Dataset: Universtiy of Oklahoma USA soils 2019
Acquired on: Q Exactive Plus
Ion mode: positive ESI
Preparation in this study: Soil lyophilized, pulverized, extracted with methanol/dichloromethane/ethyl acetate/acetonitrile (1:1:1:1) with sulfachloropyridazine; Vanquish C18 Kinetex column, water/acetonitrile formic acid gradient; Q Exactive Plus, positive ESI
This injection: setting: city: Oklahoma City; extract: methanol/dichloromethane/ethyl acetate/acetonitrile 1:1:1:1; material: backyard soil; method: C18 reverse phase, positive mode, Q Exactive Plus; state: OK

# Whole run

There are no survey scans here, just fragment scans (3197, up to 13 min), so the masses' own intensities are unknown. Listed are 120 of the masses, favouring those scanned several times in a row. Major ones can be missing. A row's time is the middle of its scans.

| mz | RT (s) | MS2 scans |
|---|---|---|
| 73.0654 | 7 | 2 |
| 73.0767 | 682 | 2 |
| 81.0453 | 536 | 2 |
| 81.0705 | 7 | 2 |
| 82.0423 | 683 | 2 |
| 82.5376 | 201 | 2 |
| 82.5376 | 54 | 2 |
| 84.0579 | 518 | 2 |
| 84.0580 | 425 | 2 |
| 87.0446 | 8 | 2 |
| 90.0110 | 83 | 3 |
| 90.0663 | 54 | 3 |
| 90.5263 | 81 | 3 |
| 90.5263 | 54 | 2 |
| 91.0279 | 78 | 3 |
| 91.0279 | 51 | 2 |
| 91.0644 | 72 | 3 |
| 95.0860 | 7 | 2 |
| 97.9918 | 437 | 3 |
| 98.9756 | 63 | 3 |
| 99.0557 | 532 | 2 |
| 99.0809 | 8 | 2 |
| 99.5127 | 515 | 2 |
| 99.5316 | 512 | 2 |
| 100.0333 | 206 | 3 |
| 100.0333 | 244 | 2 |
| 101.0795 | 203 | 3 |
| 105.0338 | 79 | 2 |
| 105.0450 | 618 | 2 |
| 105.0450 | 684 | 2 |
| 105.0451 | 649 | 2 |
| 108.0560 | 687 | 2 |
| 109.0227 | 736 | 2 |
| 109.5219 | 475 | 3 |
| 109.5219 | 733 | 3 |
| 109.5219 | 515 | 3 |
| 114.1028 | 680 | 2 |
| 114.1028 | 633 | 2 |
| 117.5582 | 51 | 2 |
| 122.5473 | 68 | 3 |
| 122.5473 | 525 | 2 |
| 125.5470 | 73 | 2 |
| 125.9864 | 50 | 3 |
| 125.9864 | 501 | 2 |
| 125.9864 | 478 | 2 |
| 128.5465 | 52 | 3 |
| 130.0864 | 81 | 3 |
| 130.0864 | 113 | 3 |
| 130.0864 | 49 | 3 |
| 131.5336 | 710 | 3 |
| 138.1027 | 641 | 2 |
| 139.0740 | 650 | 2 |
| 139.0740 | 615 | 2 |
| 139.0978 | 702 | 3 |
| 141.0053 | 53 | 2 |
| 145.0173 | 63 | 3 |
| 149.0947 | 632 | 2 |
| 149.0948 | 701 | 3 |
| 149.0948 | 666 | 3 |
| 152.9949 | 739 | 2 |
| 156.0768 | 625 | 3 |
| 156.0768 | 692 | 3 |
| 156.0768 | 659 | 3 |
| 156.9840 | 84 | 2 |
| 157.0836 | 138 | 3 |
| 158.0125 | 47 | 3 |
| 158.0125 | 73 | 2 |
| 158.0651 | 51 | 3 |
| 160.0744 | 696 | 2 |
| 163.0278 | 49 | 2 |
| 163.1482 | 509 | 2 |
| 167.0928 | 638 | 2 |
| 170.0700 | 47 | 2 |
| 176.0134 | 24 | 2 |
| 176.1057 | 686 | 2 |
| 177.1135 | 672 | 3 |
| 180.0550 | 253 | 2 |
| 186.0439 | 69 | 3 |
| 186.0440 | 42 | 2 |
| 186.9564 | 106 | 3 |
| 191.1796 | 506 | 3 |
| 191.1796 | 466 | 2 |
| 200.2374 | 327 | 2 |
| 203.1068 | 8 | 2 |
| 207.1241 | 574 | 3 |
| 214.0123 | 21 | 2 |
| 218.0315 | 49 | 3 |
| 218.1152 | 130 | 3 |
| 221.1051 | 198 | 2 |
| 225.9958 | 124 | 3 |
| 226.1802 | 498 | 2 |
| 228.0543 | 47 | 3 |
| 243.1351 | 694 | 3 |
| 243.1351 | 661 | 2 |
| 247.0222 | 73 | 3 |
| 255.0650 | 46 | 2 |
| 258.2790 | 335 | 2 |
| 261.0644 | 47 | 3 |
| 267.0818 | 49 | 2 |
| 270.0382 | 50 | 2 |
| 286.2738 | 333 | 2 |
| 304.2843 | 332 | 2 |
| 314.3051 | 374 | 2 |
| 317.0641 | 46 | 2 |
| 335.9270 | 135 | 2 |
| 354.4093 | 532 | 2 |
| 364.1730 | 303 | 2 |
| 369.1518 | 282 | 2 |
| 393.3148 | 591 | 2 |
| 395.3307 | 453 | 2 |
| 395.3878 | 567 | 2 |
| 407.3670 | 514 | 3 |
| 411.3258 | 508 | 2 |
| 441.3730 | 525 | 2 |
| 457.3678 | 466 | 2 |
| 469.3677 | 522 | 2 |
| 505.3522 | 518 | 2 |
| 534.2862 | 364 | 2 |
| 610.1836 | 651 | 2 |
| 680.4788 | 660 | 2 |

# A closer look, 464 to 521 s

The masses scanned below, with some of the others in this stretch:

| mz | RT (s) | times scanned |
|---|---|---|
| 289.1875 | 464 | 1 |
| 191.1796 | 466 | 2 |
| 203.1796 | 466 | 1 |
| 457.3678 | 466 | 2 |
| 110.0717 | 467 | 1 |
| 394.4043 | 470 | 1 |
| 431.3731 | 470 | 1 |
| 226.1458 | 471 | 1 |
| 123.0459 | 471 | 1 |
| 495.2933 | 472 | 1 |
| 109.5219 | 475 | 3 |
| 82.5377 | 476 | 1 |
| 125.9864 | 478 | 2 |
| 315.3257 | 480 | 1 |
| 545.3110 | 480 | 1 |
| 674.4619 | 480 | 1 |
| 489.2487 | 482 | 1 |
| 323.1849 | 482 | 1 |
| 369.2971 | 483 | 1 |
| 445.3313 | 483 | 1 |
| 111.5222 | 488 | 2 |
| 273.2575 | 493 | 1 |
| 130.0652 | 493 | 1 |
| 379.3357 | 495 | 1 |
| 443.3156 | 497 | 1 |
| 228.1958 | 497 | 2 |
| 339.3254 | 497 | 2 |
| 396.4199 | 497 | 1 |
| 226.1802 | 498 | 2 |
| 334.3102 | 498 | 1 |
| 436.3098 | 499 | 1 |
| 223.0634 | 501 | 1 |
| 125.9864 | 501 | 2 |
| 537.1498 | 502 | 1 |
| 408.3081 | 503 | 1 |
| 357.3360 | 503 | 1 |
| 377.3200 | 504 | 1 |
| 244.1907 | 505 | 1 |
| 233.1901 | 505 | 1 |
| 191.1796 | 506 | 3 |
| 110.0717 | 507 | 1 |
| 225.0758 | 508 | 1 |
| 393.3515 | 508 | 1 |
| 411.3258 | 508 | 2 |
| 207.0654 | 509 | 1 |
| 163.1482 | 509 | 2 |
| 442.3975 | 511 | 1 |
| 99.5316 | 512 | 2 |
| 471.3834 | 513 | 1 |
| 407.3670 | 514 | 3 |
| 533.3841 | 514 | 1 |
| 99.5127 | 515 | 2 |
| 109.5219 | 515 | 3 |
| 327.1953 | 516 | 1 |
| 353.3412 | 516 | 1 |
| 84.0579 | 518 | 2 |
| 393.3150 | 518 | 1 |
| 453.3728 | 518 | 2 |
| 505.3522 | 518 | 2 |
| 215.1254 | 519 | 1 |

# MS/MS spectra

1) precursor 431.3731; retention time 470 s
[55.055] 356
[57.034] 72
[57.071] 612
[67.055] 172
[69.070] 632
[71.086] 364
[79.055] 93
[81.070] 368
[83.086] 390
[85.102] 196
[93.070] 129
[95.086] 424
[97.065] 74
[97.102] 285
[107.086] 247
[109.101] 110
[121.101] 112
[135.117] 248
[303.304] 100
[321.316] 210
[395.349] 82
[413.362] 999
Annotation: A weak lead: MG 22:0;O, C25H50O5, [M+H]+. (p = 0.54).
Peak assignments:
m/z 55.055 C4H7+
m/z 57.034 C3H5O+
m/z 57.071 C4H9+
m/z 67.055 C5H7+
m/z 69.070 C5H9+
m/z 71.086 C5H11+
m/z 79.055 C6H7+
m/z 81.070 C6H9+
m/z 83.086 C6H11+
m/z 85.102 C6H13+
m/z 93.070 C7H9+
m/z 95.086 C7H11+
m/z 97.065 C6H9O+
m/z 97.102 C7H13+
m/z 107.086 C8H11+
m/z 109.101 C8H13+
m/z 121.101 C9H13+
m/z 135.117 C10H15+
m/z 303.304 C22H39+
m/z 321.316 C22H41O+
m/z 413.362 C25H49O4+

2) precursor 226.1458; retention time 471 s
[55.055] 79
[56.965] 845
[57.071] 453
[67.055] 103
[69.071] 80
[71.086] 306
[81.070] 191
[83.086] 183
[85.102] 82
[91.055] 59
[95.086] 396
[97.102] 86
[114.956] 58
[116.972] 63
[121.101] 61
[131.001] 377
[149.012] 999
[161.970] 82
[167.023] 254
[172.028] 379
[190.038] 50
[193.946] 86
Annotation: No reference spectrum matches. No confident formula. Fragments with one fitting formula: 97.102 C7H13+, 95.086 C7H11+, 91.055 C7H7+, 85.102 C6H13+, 81.070 C6H9+, 71.086 C5H11+, 69.071 C5H9+, 67.055 C5H7+, 57.071 C4H9+.

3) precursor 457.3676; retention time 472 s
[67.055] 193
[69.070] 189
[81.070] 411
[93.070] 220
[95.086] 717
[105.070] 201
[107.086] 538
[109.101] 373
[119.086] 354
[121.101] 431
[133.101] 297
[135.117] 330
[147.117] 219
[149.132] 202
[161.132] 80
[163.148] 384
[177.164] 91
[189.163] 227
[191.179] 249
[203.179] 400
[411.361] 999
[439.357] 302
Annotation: C30H49O3+; most likely C30H48O3 as [M+H]+. No structure assigned. (p = 0.94). Class: Prenol lipids.
Peak assignments:
m/z 67.055 C5H7+
m/z 69.070 C5H9+
m/z 81.070 C6H9+
m/z 93.070 C7H9+
m/z 95.086 C7H11+
m/z 105.070 C8H9+
m/z 107.086 C8H11+
m/z 109.101 C8H13+
m/z 119.086 C9H11+
m/z 121.101 C9H13+
m/z 133.101 C10H13+
m/z 135.117 C10H15+
m/z 147.117 C11H15+
m/z 149.132 C11H17+
m/z 161.132 C12H17+
m/z 163.148 C12H19+
m/z 177.164 C13H21+
m/z 189.163 C14H21+
m/z 191.179 C14H23+
m/z 203.179 C15H23+
m/z 439.357 C30H47O2+

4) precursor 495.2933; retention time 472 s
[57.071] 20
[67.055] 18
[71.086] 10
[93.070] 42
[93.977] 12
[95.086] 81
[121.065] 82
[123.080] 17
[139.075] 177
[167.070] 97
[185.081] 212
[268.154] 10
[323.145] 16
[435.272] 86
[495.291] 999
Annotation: Best ion formula, uncertain: C25H44NaO8+. (p = 0.66).
Peak assignments:
m/z 57.071 C4H9+
m/z 67.055 C5H7+
m/z 71.086 C5H11+
m/z 93.070 C7H9+
m/z 95.086 C7H11+
m/z 121.065 C8H9O+
m/z 123.080 C8H11O+
m/z 139.075 C8H11O2+
m/z 167.070 C9H11O3+
m/z 185.081 C9H13O4+
m/z 435.272 C23H40NaO6+
m/z 495.291 C25H44NaO8+ precursor

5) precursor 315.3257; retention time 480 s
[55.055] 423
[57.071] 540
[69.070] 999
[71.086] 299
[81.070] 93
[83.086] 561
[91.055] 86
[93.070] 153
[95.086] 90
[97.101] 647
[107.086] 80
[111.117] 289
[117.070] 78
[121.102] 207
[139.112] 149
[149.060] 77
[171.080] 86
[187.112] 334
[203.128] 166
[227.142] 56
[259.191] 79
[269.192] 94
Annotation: Best ion formula, uncertain: C20H43O2+. (p = 0.70).
Peak assignments:
m/z 55.055 C4H7+
m/z 57.071 C4H9+
m/z 69.070 C5H9+
m/z 71.086 C5H11+
m/z 81.070 C6H9+
m/z 83.086 C6H11+
m/z 95.086 C7H11+
m/z 97.101 C7H13+
m/z 111.117 C8H15+

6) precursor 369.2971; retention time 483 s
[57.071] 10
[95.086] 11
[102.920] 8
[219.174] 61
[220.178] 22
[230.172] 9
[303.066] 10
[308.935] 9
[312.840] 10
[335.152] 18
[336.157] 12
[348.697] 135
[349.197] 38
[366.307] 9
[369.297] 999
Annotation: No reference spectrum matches. No confident formula. Fragments with one fitting formula: 95.086 C7H11+, 57.071 C4H9+.

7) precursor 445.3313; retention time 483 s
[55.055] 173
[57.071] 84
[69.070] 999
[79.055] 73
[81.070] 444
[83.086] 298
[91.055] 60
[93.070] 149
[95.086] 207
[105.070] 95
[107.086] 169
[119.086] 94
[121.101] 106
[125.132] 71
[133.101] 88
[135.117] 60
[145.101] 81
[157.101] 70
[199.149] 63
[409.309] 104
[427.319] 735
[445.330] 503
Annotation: Ion formula C28H45O4+; adduct and structure open. (p = 1.00).
Peak assignments:
m/z 55.055 C4H7+
m/z 57.071 C4H9+
m/z 69.070 C5H9+
m/z 79.055 C6H7+
m/z 81.070 C6H9+
m/z 83.086 C6H11+
m/z 91.055 C7H7+
m/z 93.070 C7H9+
m/z 95.086 C7H11+
m/z 105.070 C8H9+
m/z 107.086 C8H11+
m/z 119.086 C9H11+
m/z 121.101 C9H13+
m/z 125.132 C9H17+
m/z 133.101 C10H13+
m/z 135.117 C10H15+
m/z 145.101 C11H13+
m/z 157.101 C12H13+
m/z 199.149 C15H19+
m/z 409.309 C28H41O2+
m/z 445.330 C28H45O4+ precursor
Candidates for C28H44O4 [M+H]+, with the chance of each:
CC(C)C(C)C=CC(C)C1CCC2C1(C)CCC1C23OOC2(CC(O)CCC12C)C1OC13: 0.08
CC(C)C(C)C=CC(C)C1CCC2C1(C)CCC1C23OOC2(C=C3O)CC(O)CCC12C: 0.03
not listed: 0.89

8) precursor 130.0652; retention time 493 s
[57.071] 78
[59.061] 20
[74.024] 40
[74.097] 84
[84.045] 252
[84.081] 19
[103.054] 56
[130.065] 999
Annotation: Best ion formula, uncertain: C9H8N+.

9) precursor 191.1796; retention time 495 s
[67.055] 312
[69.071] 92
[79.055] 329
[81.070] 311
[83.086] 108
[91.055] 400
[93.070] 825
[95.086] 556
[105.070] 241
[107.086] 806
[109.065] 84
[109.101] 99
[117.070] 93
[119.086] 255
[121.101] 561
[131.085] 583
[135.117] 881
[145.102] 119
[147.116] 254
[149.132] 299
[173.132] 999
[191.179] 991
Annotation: Ion formula C14H23+; adduct and structure open. (p = 1.00).
Peak assignments:
m/z 67.055 C5H7+
m/z 69.071 C5H9+
m/z 79.055 C6H7+
m/z 81.070 C6H9+
m/z 83.086 C6H11+
m/z 91.055 C7H7+
m/z 93.070 C7H9+
m/z 95.086 C7H11+
m/z 105.070 C8H9+
m/z 107.086 C8H11+
m/z 109.101 C8H13+
m/z 119.086 C9H11+
m/z 121.101 C9H13+
m/z 135.117 C10H15+
m/z 147.116 C11H15+
m/z 149.132 C11H17+
m/z 191.179 C14H23+ precursor

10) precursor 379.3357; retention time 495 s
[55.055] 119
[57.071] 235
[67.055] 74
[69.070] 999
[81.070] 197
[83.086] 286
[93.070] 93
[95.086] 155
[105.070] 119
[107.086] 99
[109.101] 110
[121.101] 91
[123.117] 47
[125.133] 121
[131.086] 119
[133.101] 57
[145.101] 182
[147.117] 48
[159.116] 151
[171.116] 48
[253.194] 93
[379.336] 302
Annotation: Ion formula C28H43+; adduct and structure open. (p = 0.98). Class: Steroids and steroid derivatives. A better scan would help confirm this.
Peak assignments:
m/z 55.055 C4H7+
m/z 57.071 C4H9+
m/z 67.055 C5H7+
m/z 69.070 C5H9+
m/z 81.070 C6H9+
m/z 83.086 C6H11+
m/z 93.070 C7H9+
m/z 95.086 C7H11+
m/z 105.070 C8H9+
m/z 107.086 C8H11+
m/z 109.101 C8H13+
m/z 121.101 C9H13+
m/z 123.117 C9H15+
m/z 125.133 C9H17+
m/z 131.086 C10H11+
m/z 133.101 C10H13+
m/z 145.101 C11H13+
m/z 147.117 C11H15+
m/z 159.116 C12H15+
m/z 171.116 C13H15+
m/z 379.336 C28H43+ precursor
Candidates, with the chance of each:
Ergosterol, CC(C)C(C)C=CC(C)C1CCC2C3=CC=C4CC(O)CCC4(C)C3CCC21C as [M+H-H2O]+: 0.23
CC(C)C(C)C=CC(C)C1CCC2C3C(O)C=C4CC(O)CCC4(C)C3CCC12C as [M+H-2H2O]+: 0.07
CC1=C(C=CC2=CCCC3(C)C2CCC3C(C)C=CC(C)C(C)C)CC(O)CC1 as [M+H-H2O]+: 0.04
ergosta-7,22-diene-3beta,6beta-diol, CC(C)C(C)C=CC(C)C1CCC2C3=CC(O)C4CC(O)CCC4(C)C3CCC21C as [M+H-2H2O]+: 0.03
not listed: 0.63

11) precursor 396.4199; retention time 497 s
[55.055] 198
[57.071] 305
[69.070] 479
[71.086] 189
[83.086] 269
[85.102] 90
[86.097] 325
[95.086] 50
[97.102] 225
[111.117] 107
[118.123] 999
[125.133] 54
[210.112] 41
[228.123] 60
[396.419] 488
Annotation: C26H54NO+; most likely C26H53NO as [M+H]+. No structure assigned. (p = 0.73). Class: Prenol lipids.
Peak assignments:
m/z 55.055 C4H7+
m/z 57.071 C4H9+
m/z 69.070 C5H9+
m/z 71.086 C5H11+
m/z 83.086 C6H11+
m/z 85.102 C6H13+
m/z 86.097 C5H12N+
m/z 95.086 C7H11+
m/z 97.102 C7H13+
m/z 111.117 C8H15+
m/z 118.123 C6H16NO+
m/z 125.133 C9H17+
m/z 396.419 C26H54NO+ precursor

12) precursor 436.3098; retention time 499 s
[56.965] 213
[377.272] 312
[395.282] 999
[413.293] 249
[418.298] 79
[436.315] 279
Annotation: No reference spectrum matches. Tentative formulas, best first: C22H46NO5S+, score 0.24.

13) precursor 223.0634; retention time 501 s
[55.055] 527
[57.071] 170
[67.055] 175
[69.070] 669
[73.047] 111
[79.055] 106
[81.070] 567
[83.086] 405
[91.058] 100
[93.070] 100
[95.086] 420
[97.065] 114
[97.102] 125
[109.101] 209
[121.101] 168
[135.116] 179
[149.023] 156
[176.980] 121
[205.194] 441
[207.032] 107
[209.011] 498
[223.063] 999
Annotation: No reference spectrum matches. No confident formula. Fragments with one fitting formula: 97.102 C7H13+, 97.065 C6H9O+, 95.086 C7H11+, 93.070 C7H9+, 83.086 C6H11+, 81.070 C6H9+, 79.055 C6H7+, 69.070 C5H9+, 67.055 C5H7+, 57.071 C4H9+.

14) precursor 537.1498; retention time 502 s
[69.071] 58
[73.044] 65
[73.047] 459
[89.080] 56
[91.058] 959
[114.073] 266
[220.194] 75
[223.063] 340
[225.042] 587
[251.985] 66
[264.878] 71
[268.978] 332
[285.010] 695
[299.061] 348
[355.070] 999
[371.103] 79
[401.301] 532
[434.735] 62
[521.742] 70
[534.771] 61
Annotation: Likely siloxane background ion. (p = 0.95)

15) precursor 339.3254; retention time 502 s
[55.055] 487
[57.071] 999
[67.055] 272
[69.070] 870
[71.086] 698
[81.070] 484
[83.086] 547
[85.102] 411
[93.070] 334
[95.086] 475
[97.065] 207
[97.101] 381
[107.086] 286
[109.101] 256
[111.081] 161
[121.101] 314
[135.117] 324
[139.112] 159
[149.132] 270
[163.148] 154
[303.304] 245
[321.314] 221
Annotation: C22H43O2+; most likely C22H44O3 as [M+H-H2O]+. No structure assigned. (p = 0.83). Class: Fatty Acyls.
Peak assignments:
m/z 55.055 C4H7+
m/z 57.071 C4H9+
m/z 67.055 C5H7+
m/z 69.070 C5H9+
m/z 71.086 C5H11+
m/z 81.070 C6H9+
m/z 83.086 C6H11+
m/z 85.102 C6H13+
m/z 93.070 C7H9+
m/z 95.086 C7H11+
m/z 97.065 C6H9O+
m/z 97.101 C7H13+
m/z 107.086 C8H11+
m/z 109.101 C8H13+
m/z 111.081 C7H11O+
m/z 121.101 C9H13+
m/z 135.117 C10H15+
m/z 139.112 C9H15O+
m/z 149.132 C11H17+
m/z 163.148 C12H19+
m/z 303.304 C22H39+
m/z 321.314 C22H41O+

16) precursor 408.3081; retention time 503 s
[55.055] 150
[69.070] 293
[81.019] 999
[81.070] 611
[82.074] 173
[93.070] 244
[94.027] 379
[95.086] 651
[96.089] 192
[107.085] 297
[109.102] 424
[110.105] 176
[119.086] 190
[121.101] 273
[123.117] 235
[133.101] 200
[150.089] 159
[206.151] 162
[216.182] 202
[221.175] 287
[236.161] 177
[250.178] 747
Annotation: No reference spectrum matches. No confident formula. Fragments with one fitting formula: 133.101 C10H13+, 123.117 C9H15+, 121.101 C9H13+, 119.086 C9H11+, 109.102 C8H13+, 107.085 C8H11+, 95.086 C7H11+, 93.070 C7H9+, 81.070 C6H9+, 69.070 C5H9+.

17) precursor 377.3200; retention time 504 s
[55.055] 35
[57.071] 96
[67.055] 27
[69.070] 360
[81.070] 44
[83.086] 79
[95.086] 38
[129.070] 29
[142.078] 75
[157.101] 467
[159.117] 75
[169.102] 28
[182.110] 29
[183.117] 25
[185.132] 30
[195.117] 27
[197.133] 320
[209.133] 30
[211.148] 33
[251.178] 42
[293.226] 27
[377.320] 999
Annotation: C28H41+; most likely C28H44O2 as [M+H-2H2O]+. No structure assigned. (p = 0.76). Class: Steroids and steroid derivatives.
Peak assignments:
m/z 55.055 C4H7+
m/z 57.071 C4H9+
m/z 67.055 C5H7+
m/z 69.070 C5H9+
m/z 81.070 C6H9+
m/z 83.086 C6H11+
m/z 95.086 C7H11+
m/z 129.070 C10H9+
m/z 142.078 C11H10+•
m/z 157.101 C12H13+
m/z 159.117 C12H15+
m/z 169.102 C13H13+
m/z 183.117 C14H15+
m/z 185.132 C14H17+
m/z 195.117 C15H15+
m/z 197.133 C15H17+
m/z 209.133 C16H17+
m/z 211.148 C16H19+
m/z 293.226 C22H29+
m/z 377.320 C28H41+ precursor
Candidates for C28H44O2 [M+H-2H2O]+, with the chance of each:
5,6-Epoxyergosterol, CC(C)C(C)C=CC(C)C1CCC2C3=CC4OC45CC(O)CCC5(C)C3CCC21C: 0.09
CC(C)C(C)C=CC(C)C1CCC2C3=CCC4(O)CC(O)CCC4(C)C3=CCC21C (in silico): 0.04
CC(C)C(C)C=CC(C)C1CCC2C3=CC(O)C4=CC(O)CCC4(C)C3CCC21C (in silico): 0.04
not listed: 0.83

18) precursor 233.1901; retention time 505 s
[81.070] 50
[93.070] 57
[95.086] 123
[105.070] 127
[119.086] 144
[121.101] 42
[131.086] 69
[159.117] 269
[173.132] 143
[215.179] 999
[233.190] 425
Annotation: Best ion formula, uncertain: C16H25O+. This spectrum alone may not be enough to confirm it. (p = 0.83).
Peak assignments:
m/z 81.070 C6H9+
m/z 93.070 C7H9+
m/z 95.086 C7H11+
m/z 105.070 C8H9+
m/z 119.086 C9H11+
m/z 121.101 C9H13+
m/z 131.086 C10H11+
m/z 159.117 C12H15+
m/z 173.132 C13H17+
m/z 215.179 C16H23+
m/z 233.190 C16H25O+ precursor

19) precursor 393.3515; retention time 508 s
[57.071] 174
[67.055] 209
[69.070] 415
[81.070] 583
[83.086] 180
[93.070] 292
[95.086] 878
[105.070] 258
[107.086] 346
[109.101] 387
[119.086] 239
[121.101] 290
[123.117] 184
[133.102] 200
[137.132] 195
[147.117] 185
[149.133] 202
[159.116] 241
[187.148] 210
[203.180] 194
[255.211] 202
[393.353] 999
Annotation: Best ion formula, uncertain: C29H45+. (p = 0.87).
Peak assignments:
m/z 57.071 C4H9+
m/z 67.055 C5H7+
m/z 69.070 C5H9+
m/z 81.070 C6H9+
m/z 83.086 C6H11+
m/z 93.070 C7H9+
m/z 95.086 C7H11+
m/z 105.070 C8H9+
m/z 107.086 C8H11+
m/z 109.101 C8H13+
m/z 119.086 C9H11+
m/z 121.101 C9H13+
m/z 123.117 C9H15+
m/z 133.102 C10H13+
m/z 137.132 C10H17+
m/z 147.117 C11H15+
m/z 149.133 C11H17+
m/z 159.116 C12H15+
m/z 187.148 C14H19+
m/z 203.180 C15H23+
m/z 255.211 C19H27+
m/z 393.353 C29H45+ precursor

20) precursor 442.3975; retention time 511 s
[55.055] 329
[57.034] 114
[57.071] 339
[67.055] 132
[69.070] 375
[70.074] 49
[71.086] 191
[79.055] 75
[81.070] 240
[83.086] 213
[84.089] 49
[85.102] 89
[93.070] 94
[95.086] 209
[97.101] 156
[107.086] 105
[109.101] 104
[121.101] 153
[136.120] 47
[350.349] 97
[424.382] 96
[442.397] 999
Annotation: A weak lead: MG 24:1, C27H52O4, [M+H]+. What was isolated is the M+1 isotope of that ion. (p = 0.52)

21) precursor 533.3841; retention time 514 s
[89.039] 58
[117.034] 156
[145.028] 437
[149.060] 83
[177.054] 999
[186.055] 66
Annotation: Likely COc1cc(C=CC(=O)OCCCCCCCCCCCCCCCCCCCCCC(=O)O)ccc1O or a close isomer (C32H52O6, [M+H]+). (p = 0.71). Class: Cinnamic acids and derivatives.
Peak assignments:
m/z 89.039 C7H5+
m/z 117.034 C8H5O+
m/z 145.028 C9H5O2+
m/z 149.060 C9H9O2+
m/z 177.054 C10H9O3+

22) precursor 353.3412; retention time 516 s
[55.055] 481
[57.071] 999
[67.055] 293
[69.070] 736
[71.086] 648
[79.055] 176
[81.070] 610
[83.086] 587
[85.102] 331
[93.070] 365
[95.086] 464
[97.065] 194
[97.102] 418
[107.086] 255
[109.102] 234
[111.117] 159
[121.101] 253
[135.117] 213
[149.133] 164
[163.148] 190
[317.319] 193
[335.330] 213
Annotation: Probably FA 23:1, C23H44O2, as [M+H]+. (p = 0.82).
Peak assignments:
m/z 55.055 C4H7+
m/z 57.071 C4H9+
m/z 67.055 C5H7+
m/z 69.070 C5H9+
m/z 71.086 C5H11+
m/z 79.055 C6H7+
m/z 81.070 C6H9+
m/z 83.086 C6H11+
m/z 85.102 C6H13+
m/z 93.070 C7H9+
m/z 95.086 C7H11+
m/z 97.065 C6H9O+
m/z 97.102 C7H13+
m/z 107.086 C8H11+
m/z 109.102 C8H13+
m/z 111.117 C8H15+
m/z 121.101 C9H13+
m/z 135.117 C10H15+
m/z 149.133 C11H17+
m/z 163.148 C12H19+
m/z 335.330 C23H43O+

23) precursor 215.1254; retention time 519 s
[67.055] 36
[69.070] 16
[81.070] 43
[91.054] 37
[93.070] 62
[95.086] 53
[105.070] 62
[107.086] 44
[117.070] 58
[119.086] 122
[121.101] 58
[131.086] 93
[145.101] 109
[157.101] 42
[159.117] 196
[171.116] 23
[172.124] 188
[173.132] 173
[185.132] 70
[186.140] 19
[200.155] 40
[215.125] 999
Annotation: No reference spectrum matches. No confident formula.

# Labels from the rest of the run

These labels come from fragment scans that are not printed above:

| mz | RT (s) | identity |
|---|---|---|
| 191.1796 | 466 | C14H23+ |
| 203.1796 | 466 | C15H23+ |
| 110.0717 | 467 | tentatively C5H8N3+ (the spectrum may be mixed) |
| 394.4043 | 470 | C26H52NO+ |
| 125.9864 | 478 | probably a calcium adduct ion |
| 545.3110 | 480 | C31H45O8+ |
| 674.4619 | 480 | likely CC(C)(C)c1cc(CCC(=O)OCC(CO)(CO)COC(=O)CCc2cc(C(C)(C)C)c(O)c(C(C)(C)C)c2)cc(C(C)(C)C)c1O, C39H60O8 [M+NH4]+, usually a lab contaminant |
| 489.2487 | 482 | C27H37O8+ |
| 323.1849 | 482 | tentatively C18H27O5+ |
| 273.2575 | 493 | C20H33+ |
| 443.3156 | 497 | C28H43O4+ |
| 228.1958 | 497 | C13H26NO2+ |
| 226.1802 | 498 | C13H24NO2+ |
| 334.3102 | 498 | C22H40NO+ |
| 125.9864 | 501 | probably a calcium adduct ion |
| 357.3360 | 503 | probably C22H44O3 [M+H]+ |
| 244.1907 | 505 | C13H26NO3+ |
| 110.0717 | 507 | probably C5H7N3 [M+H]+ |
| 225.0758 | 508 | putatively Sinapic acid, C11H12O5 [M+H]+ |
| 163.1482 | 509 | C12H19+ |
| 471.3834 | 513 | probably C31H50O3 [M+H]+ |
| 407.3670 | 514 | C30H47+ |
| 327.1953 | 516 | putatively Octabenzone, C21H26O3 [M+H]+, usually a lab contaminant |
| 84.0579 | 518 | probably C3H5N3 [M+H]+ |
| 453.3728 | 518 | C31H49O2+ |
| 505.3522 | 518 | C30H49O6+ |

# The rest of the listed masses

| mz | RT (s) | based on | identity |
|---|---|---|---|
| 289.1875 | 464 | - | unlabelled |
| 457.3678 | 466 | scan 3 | probably C30H48O3 [M+H]+ |
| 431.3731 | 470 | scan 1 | tentatively MG 22:0;O, C25H50O5 [M+H]+ |
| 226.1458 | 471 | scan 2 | unlabelled |
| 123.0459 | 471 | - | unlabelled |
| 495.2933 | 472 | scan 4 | tentatively C25H44NaO8+ |
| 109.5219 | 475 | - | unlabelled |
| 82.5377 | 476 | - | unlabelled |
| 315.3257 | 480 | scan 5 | tentatively C20H43O2+ |
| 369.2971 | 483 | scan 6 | unlabelled |
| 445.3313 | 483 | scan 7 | C28H45O4+ |
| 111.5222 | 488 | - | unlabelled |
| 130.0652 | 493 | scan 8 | tentatively C9H8N+ |
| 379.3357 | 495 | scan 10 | probably C28H43+ |
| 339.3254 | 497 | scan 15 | probably C22H44O3 [M+H-H2O]+ |
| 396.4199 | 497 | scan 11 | probably C26H53NO [M+H]+ |
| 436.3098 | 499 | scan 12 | unlabelled |
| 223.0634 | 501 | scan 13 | unlabelled |
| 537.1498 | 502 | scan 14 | probably a siloxane background ion |
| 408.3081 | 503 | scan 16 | unlabelled |
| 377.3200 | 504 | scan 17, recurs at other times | probably C28H44O2 [M+H-2H2O]+ (perhaps background, or a peak's tail) |
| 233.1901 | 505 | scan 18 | tentatively C16H25O+ |
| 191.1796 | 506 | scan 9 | C14H23+ |
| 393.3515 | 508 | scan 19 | tentatively C29H45+ |
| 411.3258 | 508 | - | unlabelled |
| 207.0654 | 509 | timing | probably [M+H-H2O]+ of the molecule that gives 225.0758 (putatively Sinapic acid) |
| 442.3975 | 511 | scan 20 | perhaps an isotope peak of C27H53O4+ |
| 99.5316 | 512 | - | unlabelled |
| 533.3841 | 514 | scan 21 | likely COc1cc(C=CC(=O)OCCCCCCCCCCCCCCCCCCCCCC(=O)O)ccc1O or an isomer, C32H52O6 [M+H]+ |
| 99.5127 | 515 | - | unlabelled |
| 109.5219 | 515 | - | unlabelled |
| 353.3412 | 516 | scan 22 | likely FA 23:1, C23H44O2 [M+H]+ |
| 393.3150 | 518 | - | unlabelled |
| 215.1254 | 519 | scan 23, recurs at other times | unlabelled (perhaps background, or a peak's tail) |

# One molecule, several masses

- At 508 s, 2 masses probably come from one molecule, putatively Sinapic acid (C11H12O5): 225.0758 [M+H]+ and 207.0654 [M+H-H2O]+.